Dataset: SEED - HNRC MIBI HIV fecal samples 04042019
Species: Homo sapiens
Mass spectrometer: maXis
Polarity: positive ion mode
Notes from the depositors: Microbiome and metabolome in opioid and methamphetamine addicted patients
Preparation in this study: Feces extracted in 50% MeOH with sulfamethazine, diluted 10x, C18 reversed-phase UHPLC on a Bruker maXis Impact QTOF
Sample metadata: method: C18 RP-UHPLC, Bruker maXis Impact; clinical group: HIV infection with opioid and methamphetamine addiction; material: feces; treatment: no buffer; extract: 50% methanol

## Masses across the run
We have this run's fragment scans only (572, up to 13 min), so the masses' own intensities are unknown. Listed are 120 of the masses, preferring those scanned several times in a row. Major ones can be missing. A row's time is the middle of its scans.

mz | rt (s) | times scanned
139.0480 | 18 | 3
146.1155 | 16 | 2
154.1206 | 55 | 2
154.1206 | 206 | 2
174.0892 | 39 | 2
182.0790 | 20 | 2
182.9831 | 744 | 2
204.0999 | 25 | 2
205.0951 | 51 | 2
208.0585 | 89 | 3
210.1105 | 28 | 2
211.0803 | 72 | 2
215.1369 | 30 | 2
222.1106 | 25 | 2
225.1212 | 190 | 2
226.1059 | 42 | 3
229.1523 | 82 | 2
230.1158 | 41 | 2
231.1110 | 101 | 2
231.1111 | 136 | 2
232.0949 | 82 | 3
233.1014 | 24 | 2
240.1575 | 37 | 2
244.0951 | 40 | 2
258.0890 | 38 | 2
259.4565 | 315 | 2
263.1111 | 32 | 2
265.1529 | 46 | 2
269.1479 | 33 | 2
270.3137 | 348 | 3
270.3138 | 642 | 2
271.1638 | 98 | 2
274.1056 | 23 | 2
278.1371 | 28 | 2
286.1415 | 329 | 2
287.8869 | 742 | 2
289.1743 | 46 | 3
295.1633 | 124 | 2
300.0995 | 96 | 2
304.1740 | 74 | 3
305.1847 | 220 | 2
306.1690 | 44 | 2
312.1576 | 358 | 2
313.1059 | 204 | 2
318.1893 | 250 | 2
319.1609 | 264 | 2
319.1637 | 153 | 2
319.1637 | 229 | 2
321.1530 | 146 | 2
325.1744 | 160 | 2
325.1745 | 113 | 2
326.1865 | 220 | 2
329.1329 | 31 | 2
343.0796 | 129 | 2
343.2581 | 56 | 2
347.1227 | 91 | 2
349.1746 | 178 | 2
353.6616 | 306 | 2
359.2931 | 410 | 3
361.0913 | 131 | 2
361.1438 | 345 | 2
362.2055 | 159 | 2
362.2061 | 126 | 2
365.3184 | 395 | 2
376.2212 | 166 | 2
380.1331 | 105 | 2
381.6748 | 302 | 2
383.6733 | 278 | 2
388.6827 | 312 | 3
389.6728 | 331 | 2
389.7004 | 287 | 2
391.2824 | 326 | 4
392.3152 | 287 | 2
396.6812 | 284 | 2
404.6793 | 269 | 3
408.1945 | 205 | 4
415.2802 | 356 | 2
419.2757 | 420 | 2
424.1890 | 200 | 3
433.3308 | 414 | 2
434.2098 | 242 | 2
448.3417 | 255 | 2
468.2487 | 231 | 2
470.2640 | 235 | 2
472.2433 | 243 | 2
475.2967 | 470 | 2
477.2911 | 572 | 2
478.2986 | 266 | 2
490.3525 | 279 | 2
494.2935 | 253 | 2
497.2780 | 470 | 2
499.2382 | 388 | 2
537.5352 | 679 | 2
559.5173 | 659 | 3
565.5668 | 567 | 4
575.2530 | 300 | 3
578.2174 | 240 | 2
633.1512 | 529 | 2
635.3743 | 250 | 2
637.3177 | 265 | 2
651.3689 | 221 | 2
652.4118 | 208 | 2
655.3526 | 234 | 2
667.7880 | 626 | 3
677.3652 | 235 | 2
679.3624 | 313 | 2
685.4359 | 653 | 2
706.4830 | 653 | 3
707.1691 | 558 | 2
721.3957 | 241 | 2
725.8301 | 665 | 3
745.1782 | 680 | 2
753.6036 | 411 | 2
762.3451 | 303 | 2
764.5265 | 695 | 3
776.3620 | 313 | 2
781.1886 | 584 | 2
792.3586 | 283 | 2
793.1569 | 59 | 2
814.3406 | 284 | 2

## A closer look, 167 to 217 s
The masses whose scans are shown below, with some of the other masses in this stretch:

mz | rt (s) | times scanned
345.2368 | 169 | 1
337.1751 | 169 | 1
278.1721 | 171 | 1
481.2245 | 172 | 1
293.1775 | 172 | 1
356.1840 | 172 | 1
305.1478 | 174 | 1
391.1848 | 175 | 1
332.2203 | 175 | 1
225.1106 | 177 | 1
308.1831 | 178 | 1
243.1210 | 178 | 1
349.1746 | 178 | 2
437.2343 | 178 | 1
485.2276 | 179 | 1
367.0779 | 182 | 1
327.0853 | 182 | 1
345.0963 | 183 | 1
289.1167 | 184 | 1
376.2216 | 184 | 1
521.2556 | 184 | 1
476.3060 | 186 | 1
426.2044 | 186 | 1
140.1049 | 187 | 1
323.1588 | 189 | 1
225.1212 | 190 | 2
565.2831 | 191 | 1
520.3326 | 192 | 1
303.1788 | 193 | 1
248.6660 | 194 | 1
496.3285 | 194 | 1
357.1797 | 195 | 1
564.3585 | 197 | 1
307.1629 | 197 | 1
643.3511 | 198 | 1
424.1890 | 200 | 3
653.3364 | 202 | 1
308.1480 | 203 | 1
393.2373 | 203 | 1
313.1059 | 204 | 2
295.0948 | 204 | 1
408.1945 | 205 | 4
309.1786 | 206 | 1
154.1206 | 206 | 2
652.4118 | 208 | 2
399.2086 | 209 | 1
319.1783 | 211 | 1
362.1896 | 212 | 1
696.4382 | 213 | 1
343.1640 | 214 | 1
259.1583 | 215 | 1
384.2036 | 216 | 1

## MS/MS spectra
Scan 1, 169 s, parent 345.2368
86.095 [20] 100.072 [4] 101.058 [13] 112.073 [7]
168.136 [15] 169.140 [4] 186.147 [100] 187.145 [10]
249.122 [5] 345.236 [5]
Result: Likely formula C17H32N2O5 ([M+H]+, ion C17H33N2O5+).
Assigned peaks: m/z 345.236 precursor; m/z 187.145 C14H19+; m/z 186.147 C10H20NO2+; m/z 168.136 C10H18NO+; m/z 101.058 C5H9O2+; m/z 86.095 C5H12N+

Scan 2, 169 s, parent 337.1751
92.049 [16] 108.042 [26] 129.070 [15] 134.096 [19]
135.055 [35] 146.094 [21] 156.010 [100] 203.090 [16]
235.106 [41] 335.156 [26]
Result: Tentative composition C17H25N2O5+. This spectrum alone may not be enough to confirm it.
Candidates for C17H24N2O5 [M+H]+, with the chance of each: C[N+](C)(C)CC(CC(=O)[O-])OC(=O)CCC(=O)Nc1ccccc1 (in silico): 12%; none of these: 88%
Assigned peaks: m/z 235.106 C12H15N2O3+; m/z 203.090 C9H15O5+; m/z 146.094 C10H12N+; m/z 135.055 C7H7N2O+; m/z 134.096 C9H12N+; m/z 108.042 C6H6NO+; m/z 92.049 C6H6N+

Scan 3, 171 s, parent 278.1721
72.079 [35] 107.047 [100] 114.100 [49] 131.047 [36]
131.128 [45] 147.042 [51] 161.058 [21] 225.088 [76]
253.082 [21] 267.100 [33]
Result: Tentative composition C14H25NNaO3+. This ion alone may not settle the call. Some main peaks are unassigned, so the spectrum may be mixed.

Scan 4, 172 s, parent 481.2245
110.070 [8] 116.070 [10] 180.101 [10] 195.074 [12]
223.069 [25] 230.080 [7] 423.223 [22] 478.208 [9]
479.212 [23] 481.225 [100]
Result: Fragments with one fitting formula: 116.070 C5H10NO2+. Formula: undetermined. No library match.

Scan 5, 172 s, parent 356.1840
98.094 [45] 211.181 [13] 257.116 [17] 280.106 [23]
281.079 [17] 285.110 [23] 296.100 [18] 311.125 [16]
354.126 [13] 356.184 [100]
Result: Ion formula C21H26NO4+; adduct and structure open.
Assigned peaks: m/z 356.184 precursor; m/z 311.125 C19H19O4+ (loss of C2H7N); m/z 285.110 C17H17O4+ (loss of C4H9N); m/z 257.116 C16H17O3+ (loss of C5H9NO); m/z 98.094 C6H12N+

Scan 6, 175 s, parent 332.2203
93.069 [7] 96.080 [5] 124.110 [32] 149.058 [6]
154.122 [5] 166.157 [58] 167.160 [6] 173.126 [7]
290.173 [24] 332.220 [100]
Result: Likely formula C20H30NO3 ([M]+, ion C20H30NO3+). Class: Tropane alkaloids.
Assigned peaks: m/z 332.220 precursor; m/z 290.173 C17H24NO3+ (loss of C3H6); m/z 166.157 C11H20N+; m/z 154.122 C9H16NO+; m/z 149.058 C9H9O2+; m/z 124.110 C8H14N+; m/z 96.080 C6H10N+; m/z 93.069 C7H9+

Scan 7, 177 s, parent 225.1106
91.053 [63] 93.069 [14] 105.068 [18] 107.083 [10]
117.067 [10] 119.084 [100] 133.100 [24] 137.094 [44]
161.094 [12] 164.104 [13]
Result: Ion formula C12H17O4+; adduct and structure open.
Assigned peaks: m/z 161.094 C11H13O+ (loss of CH2O2 + H2O); m/z 137.094 C9H13O+ (loss of C3H4O3); m/z 133.100 C10H13+ (loss of C2H4O4); m/z 119.084 C9H11+; m/z 107.083 C8H11+; m/z 105.068 C8H9+; m/z 93.069 C7H9+; m/z 91.053 C7H7+

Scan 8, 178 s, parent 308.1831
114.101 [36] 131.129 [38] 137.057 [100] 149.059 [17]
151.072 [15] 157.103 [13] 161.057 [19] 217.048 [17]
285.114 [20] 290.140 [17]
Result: Tentative composition C17H26NO4+. Some main peaks are unassigned, so the spectrum may be mixed.

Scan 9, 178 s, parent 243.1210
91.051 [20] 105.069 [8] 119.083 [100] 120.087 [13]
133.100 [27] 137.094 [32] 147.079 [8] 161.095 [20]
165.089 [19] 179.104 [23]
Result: Likely formula C12H18O5 ([M+H]+, ion C12H19O5+).
Assigned peaks: m/z 179.104 C11H15O2+ (loss of CH2O2 + H2O); m/z 165.089 C10H13O2+ (loss of C2H6O3); m/z 161.095 C11H13O+; m/z 147.079 C10H11O+; m/z 137.094 C9H13O+; m/z 133.100 C10H13+; m/z 119.083 C9H11+; m/z 105.069 C8H9+

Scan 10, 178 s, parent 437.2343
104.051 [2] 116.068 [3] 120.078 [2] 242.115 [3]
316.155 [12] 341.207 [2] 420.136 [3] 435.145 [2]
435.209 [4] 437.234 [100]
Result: Ion formula C18H38NaO10+; adduct and structure open. This ion alone may not settle the call.

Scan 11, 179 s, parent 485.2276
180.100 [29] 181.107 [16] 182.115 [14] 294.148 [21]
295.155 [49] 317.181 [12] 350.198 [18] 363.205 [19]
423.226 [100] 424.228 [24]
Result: Ranked ion formulas (unconfirmed): C26H33N2O7+, score 0.60; C23H37N2O7S+, score 0.09. Top candidate: [M+H]+ of C26H32N2O7. Assuming C26H33N2O7+: fragments: 423.226 C25H31N2O4+, 363.205 C23H27N2O2+, 317.181 C18H25N2O3+, 294.148 C19H20NO2+, 182.115 C10H16NO2+, 180.100 C10H14NO2+. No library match.

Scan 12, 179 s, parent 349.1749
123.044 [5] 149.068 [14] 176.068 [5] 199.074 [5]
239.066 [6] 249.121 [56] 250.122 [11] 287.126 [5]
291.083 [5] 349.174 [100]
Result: Fragments with one fitting formula: 123.044 C7H7O2+. Ranked ion formulas (unconfirmed): C18H25N2O5+, score 0.30. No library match.

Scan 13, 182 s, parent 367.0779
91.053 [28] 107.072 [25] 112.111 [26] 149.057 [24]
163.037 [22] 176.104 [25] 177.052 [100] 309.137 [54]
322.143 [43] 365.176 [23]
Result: Tentative composition C18H16NaO7+. This ion alone may not settle the call.

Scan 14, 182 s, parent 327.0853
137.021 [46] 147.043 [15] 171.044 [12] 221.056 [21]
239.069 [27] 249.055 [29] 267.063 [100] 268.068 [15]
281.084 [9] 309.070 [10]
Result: Likely formula C18H14O6 ([M+H]+, ion C18H15O6+).
Candidates for C18H14O6 [M+H]+, with the chance of each: O=C(O)CCc1oc2cc(O)ccc2c(=O)c1-c1ccc(O)cc1: 30%; O=C(O)CC1Oc2cc(O)ccc2C2=C1c1ccc(O)cc1OC2: 5%; O=C(O)CCc1oc2cc(O)ccc2c(=O)c1-c1ccccc1O (in silico): 4%; none of these: 61%
Assigned peaks: m/z 267.063 C16H11O4+ (loss of C2H4O2); m/z 239.069 C15H11O3+ (loss of C3H4O3); m/z 221.056 C15H9O2+; m/z 171.044 C11H7O2+; m/z 147.043 C9H7O2+; m/z 137.021 C7H5O3+

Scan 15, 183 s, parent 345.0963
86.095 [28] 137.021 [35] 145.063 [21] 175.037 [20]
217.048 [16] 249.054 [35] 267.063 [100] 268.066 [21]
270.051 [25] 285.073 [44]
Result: Precursor loses C2H4O2 to 285.073. Fragments with one fitting formula: 86.095 C5H12N+. Formula: undetermined. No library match.

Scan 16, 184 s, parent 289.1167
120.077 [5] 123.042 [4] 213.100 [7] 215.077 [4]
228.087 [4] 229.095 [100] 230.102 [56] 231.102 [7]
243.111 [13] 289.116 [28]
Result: Likely formula C15H16N2O4 ([M+H]+, ion C15H17N2O4+).
Assigned peaks: m/z 289.116 precursor; m/z 243.111 C14H15N2O2+ (loss of CH2O2); m/z 229.095 C13H13N2O2+ (loss of C2H4O2); m/z 213.100 C13H13N2O+ (loss of C2H4O3)

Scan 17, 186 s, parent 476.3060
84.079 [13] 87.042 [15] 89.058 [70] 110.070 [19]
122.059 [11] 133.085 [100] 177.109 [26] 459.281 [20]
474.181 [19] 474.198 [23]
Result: [M+NH4]+ of C20H42O11, probably decaethylene glycol, OCCOCCOCCOCCOCCOCCOCCOCCOCCOCCO.
Candidates for C20H42O11 [M+NH4]+, with the chance of each: decaethylene glycol, OCCOCCOCCOCCOCCOCCOCCOCCOCCOCCO: 81%; none of these: 19%
Assigned peaks: m/z 177.109 C8H17O4+ (piece *CCOCCOCCOCCO); m/z 133.085 C6H13O3+ (piece *CCOCCOCCO); m/z 89.058 C4H9O2+ (piece *CCOCCO); m/z 87.042 C4H7O2+

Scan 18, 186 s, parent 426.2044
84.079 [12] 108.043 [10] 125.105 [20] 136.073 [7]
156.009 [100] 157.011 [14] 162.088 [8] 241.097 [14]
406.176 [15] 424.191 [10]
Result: Fragments with one fitting formula: 84.079 C5H10N+. Formula: undetermined. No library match.

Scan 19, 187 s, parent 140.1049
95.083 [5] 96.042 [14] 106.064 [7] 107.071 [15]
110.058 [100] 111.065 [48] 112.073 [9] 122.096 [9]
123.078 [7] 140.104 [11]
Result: Likely formula C8H13NO ([M+H]+, ion C8H14NO+).
Assigned peaks: m/z 140.104 precursor; m/z 123.078 C8H11O+ (loss of NH3); m/z 122.096 C8H12N+ (loss of H2O); m/z 110.058 C6H8NO+ (loss of C2H6); m/z 106.064 C7H8N+; m/z 96.042 C5H6NO+ (loss of C3H8)

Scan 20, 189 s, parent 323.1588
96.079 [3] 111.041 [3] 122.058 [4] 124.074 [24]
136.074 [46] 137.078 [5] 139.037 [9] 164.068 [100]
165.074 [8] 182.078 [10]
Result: Tentative composition C16H23N2O5+.
Assigned peaks: m/z 182.078 C9H12NO3+; m/z 164.068 C9H10NO2+; m/z 139.037 C7H7O3+; m/z 136.074 C8H10NO+; m/z 124.074 C7H10NO+

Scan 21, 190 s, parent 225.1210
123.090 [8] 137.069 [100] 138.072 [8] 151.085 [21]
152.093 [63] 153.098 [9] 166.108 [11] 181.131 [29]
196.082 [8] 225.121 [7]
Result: Tentative composition C11H17N2O3+. This spectrum alone may not be enough to confirm it.
Assigned peaks: m/z 225.121 precursor; m/z 181.131 C10H17N2O+ (loss of CO2); m/z 151.085 C8H11N2O+ (loss of C3H6O2); m/z 137.069 C7H9N2O+ (loss of C4H8O2); m/z 123.090 C7H11N2+

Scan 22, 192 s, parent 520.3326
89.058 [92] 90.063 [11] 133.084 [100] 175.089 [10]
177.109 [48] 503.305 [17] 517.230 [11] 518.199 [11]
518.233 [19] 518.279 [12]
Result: [M+NH4]+ of C22H46O12, probably undecaethylene glycol, OCCOCCOCCOCCOCCOCCOCCOCCOCCOCCOCCO. Class: Organooxygen compounds.
Candidates for C22H46O12 [M+NH4]+, with the chance of each: undecaethylene glycol, OCCOCCOCCOCCOCCOCCOCCOCCOCCOCCOCCO: 85%; none of these: 15%
Assigned peaks: m/z 177.109 C8H17O4+ (piece *CCOCCOCCOCCO); m/z 133.084 C6H13O3+ (piece *CCOCCOCCO); m/z 89.058 C4H9O2+ (piece *CCOCCO)

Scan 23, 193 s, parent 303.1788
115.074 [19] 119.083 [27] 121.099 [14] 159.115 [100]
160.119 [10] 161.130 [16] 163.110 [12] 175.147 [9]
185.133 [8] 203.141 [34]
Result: Tentative composition C15H27O6+.
Assigned peaks: m/z 203.141 C14H19O+; m/z 175.147 C13H19+; m/z 163.110 C11H15O+; m/z 161.130 C12H17+; m/z 159.115 C12H15+; m/z 121.099 C9H13+; m/z 119.083 C9H11+; m/z 115.074 C6H11O2+

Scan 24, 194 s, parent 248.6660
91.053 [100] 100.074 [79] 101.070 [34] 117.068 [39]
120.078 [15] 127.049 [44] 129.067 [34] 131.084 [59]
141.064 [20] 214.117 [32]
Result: Formula: undetermined. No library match.

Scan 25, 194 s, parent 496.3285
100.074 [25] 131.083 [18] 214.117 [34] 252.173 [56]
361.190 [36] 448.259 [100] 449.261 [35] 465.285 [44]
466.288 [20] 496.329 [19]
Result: Tentative composition C28H42N5O3+. Class: Carboxylic acids and derivatives.
Assigned peaks: m/z 496.329 precursor; m/z 465.285 C27H37N4O3+ (loss of CH5N); m/z 252.173 C18H22N+; m/z 214.117 C9H16N3O3+; m/z 131.083 C10H11+; m/z 100.074 C5H10NO+

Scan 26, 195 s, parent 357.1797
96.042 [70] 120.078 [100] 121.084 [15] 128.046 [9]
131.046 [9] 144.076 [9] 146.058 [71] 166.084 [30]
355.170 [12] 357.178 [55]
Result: Likely formula C20H24N2O4 ([M+H]+, ion C20H25N2O4+).
Assigned peaks: m/z 357.178 precursor; m/z 166.084 C9H12NO2+; m/z 146.058 C9H8NO+; m/z 121.084 C5H13O3+

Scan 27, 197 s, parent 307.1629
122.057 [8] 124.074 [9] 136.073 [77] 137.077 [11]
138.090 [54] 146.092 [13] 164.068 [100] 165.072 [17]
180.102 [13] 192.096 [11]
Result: Ion formula C16H23N2O4+; adduct and structure open. This scan alone may not settle the call.
Assigned peaks: m/z 164.068 C9H10NO2+; m/z 138.090 C8H12NO+; m/z 124.074 C7H10NO+

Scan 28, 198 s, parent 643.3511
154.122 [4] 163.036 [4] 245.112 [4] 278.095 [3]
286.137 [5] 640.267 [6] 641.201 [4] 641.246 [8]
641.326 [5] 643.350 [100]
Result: Tentative composition C27H56NaO15+. This ion alone may not settle the call.

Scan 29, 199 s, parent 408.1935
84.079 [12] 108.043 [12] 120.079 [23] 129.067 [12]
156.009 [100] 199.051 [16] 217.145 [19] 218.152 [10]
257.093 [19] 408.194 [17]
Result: Tentatively CC(C)(O)CN(CC(O)C(N)Cc1ccccc1)S(=O)(=O)c1ccc(N)cc1 or a related isomer (C20H29N3O4S, [M+H]+). Class: Benzene and substituted derivatives.
Candidates for C20H29N3O4S [M+H]+, with the chance of each: CC(C)(O)CN(CC(O)C(N)Cc1ccccc1)S(=O)(=O)c1ccc(N)cc1: 23%; CC(CO)CN(CC(O)C(N)Cc1ccccc1)S(=O)(=O)c1ccc(N)cc1 (in silico): 8%; none of these: 69%
Assigned peaks: m/z 408.194 precursor; m/z 257.093 C11H17N2O3S+; m/z 218.152 C14H20NO+; m/z 156.009 C6H6NO2S+; m/z 120.079 C8H10N+; m/z 108.043 C6H6NO+; m/z 84.079 C5H10N+

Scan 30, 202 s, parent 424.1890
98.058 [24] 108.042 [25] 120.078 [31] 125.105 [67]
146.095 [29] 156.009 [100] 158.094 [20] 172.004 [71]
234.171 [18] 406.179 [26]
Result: Likely formula C20H29N3O5S ([M+H]+, ion C20H30N3O5S+). Class: Benzene and substituted derivatives.
Assigned peaks: m/z 406.179 C20H28N3O4S+ (loss of H2O); m/z 172.004 C6H6NO3S+; m/z 158.094 C11H12N+; m/z 156.009 C6H6NO2S+; m/z 146.095 C10H12N+; m/z 125.105 C7H13N2+; m/z 120.078 C8H10N+; m/z 108.042 C6H6NO+; m/z 98.058 C5H8NO+

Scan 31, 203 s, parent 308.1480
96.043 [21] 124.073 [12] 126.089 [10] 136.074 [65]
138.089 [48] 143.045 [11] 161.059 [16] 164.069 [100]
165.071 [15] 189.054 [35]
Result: Tentative composition C16H22NO5+.
Assigned peaks: m/z 189.054 C11H9O3+; m/z 164.069 C9H10NO2+; m/z 161.059 C10H9O2+; m/z 138.089 C8H12NO+; m/z 136.074 C8H10NO+; m/z 126.089 C7H12NO+; m/z 96.043 C5H6NO+

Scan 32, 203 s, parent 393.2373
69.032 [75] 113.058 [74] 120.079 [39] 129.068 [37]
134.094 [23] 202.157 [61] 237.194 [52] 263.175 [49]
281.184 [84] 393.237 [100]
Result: [M+H]+ of C21H32N2O5; best candidate, uncertain: CC(C)CNCC(O)C(Cc1ccccc1)NC(=O)OC1COC2OCCC12. Class: Benzene and substituted derivatives.
Candidates for C21H32N2O5 [M+H]+, with the chance of each: CC(C)CNCC(O)C(Cc1ccccc1)NC(=O)OC1COC2OCCC12: 56%; none of these: 44%
Assigned peaks: m/z 393.237 precursor; m/z 281.184 C15H25N2O3+; m/z 237.194 C14H25N2O+; m/z 202.157 C14H20N+; m/z 134.094 C9H12N+; m/z 129.068 C10H9+; m/z 120.079 C8H10N+; m/z 113.058 C6H9O2+; m/z 69.032 C4H5O+

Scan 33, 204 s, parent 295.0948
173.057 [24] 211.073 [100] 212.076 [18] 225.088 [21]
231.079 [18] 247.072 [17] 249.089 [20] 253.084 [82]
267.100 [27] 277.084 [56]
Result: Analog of Rabelomycin (CC1(O)CC(=O)c2c(cc(O)c3c2C(=O)c2cccc(O)c2C3=O)C1); mass difference -43.9898, -CO2. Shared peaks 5, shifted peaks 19. That gives C18H14O4 ([M+H]+). The formula is firmer than the structure.
Assigned peaks: m/z 277.084 C18H13O3+ (loss of H2O); m/z 253.084 C16H13O3+ (loss of C2H2O); m/z 249.089 C17H13O2+ (loss of CH2O2); m/z 247.072 C17H11O2+ (loss of CH4O2); m/z 231.079 C17H11O+ (loss of CH2O2 + H2O); m/z 211.073 C14H11O2+ (loss of C4H4O2); m/z 173.057 C11H9O2+

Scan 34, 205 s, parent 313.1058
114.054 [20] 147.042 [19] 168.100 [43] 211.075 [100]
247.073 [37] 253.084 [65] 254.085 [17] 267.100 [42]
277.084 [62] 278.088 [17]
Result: Likely formula C18H16O5 ([M+H]+, ion C18H17O5+).
Assigned peaks: m/z 277.084 C18H13O3+ (loss of 2 H2O); m/z 267.100 C17H15O3+ (loss of CH2O2); m/z 253.084 C16H13O3+ (loss of C2H4O2); m/z 247.073 C17H11O2+; m/z 211.075 C14H11O2+; m/z 147.042 C9H7O2+

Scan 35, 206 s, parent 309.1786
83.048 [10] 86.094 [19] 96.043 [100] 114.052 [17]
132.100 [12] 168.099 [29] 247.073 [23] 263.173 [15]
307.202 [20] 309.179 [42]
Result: Tentative composition C16H25N2O4+. This scan alone may not settle the call.
Assigned peaks: m/z 309.179 precursor; m/z 263.173 C15H23N2O2+ (loss of CH2O2); m/z 168.099 C9H14NO2+; m/z 132.100 C6H14NO2+; m/z 96.043 C5H6NO+; m/z 83.048 C5H7O+

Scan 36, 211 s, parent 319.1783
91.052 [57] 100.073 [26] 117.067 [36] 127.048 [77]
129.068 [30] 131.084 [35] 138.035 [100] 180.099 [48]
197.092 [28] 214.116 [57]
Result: Fragments with one fitting formula: 129.068 C10H9+. Formula: undetermined. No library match.

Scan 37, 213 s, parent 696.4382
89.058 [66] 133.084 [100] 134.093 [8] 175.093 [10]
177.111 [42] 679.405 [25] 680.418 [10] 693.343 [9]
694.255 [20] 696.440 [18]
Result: [M+NH4]+ of C30H62O16; best candidate, uncertain: HO-PEG15-OH, OCCOCCOCCOCCOCCOCCOCCOCCOCCOCCOCCOCCOCCOCCOCCO. This scan alone may not settle the call.
Candidates for C30H62O16 [M+NH4]+, with the chance of each: HO-PEG15-OH, OCCOCCOCCOCCOCCOCCOCCOCCOCCOCCOCCOCCOCCOCCOCCO: 69%; none of these: 31%
Assigned peaks: m/z 679.405 C30H63O16+ (loss of NH3); m/z 177.111 C8H17O4+; m/z 133.084 C6H13O3+; m/z 89.058 C4H9O2+

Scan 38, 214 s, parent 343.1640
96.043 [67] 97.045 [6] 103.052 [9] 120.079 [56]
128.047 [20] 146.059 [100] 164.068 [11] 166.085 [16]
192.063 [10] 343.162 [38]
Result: Likely formula C19H22N2O4 ([M+H]+, ion C19H23N2O4+). Class: Carboxylic acids and derivatives.
Assigned peaks: m/z 343.162 precursor; m/z 192.063 C10H10NO3+; m/z 166.085 C9H12NO2+; m/z 164.068 C9H10NO2+; m/z 146.059 C9H8NO+; m/z 128.047 C9H6N+; m/z 120.079 C8H10N+; m/z 103.052 C8H7+; m/z 96.043 C5H6NO+

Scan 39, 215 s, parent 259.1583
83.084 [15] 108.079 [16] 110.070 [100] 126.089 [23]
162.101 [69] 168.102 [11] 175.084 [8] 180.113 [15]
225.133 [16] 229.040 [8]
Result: Formula: undetermined. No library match.

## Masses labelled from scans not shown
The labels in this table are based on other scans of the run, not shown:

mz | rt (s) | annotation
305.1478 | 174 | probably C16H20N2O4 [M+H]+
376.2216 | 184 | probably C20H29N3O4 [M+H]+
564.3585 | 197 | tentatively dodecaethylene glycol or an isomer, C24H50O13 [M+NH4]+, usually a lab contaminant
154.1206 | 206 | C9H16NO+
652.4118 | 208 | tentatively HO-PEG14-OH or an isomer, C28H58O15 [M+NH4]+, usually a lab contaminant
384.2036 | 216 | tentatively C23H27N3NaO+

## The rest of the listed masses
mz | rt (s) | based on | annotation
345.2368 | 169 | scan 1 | probably C17H32N2O5 [M+H]+
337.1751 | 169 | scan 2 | tentatively C17H25N2O5+
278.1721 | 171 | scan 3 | tentatively C14H25NNaO3+ (the spectrum may be mixed)
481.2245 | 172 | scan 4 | unknown
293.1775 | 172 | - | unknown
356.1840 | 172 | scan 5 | C21H26NO4+
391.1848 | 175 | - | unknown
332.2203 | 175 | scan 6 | probably C20H30NO3 [M]+
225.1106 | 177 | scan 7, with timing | probably [M+H-H2O]+ of the molecule that gives 243.1210 (C12H18O5)
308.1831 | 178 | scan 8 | tentatively C17H26NO4+ (the spectrum may be mixed)
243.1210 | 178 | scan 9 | probably C12H18O5 [M+H]+
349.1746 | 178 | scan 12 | unknown
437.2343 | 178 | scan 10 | probably C18H38NaO10+
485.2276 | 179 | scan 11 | unknown
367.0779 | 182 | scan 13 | tentatively C18H16NaO7+
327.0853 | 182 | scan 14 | probably C18H14O6 [M+H]+
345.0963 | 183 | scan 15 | unknown
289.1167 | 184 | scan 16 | probably C15H16N2O4 [M+H]+
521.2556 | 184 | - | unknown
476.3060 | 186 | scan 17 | likely decaethylene glycol, C20H42O11 [M+NH4]+, usually a lab contaminant
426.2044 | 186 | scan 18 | unknown
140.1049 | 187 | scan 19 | probably C8H13NO [M+H]+
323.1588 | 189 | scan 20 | tentatively C16H23N2O5+
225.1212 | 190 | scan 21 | tentatively C11H17N2O3+
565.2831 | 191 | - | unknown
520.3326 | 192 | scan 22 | likely undecaethylene glycol, C22H46O12 [M+NH4]+, usually a lab contaminant
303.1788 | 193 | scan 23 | tentatively C15H27O6+
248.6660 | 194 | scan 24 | unknown
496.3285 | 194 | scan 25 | tentatively C28H42N5O3+
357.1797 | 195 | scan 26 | probably C20H24N2O4 [M+H]+
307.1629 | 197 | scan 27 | probably C16H23N2O4+
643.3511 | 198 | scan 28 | tentatively C27H56NaO15+
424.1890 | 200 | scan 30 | probably C20H29N3O5S [M+H]+
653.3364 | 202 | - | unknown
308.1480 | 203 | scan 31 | tentatively C16H22NO5+
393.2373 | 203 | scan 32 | tentatively CC(C)CNCC(O)C(Cc1ccccc1)NC(=O)OC1COC2OCCC12, C21H32N2O5 [M+H]+
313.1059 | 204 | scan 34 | probably C18H16O5 [M+H]+
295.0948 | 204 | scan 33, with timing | probably [M+H-H2O]+ of the molecule that gives 313.1059 (C18H16O5)
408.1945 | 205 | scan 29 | tentatively CC(C)(O)CN(CC(O)C(N)Cc1ccccc1)S(=O)(=O)c1ccc(N)cc1 or an isomer, C20H29N3O4S [M+H]+
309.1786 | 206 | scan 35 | tentatively C16H25N2O4+
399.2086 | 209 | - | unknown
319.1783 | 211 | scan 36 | unknown
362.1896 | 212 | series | likely an ethoxylated polymer, in a series 44.026 Da apart in neutral mass
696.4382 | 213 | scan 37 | tentatively HO-PEG15-OH, C30H62O16 [M+NH4]+, usually a lab contaminant
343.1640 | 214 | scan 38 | probably C19H22N2O4 [M+H]+
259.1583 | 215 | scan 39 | unknown

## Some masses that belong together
- At 178 s, 2 masses probably come from one molecule, C12H18O5: 243.1210 [M+H]+ and 225.1106 [M+H-H2O]+.
- At 204 s, 2 masses probably come from one molecule, C18H16O5: 313.1059 [M+H]+ and 295.0948 [M+H-H2O]+.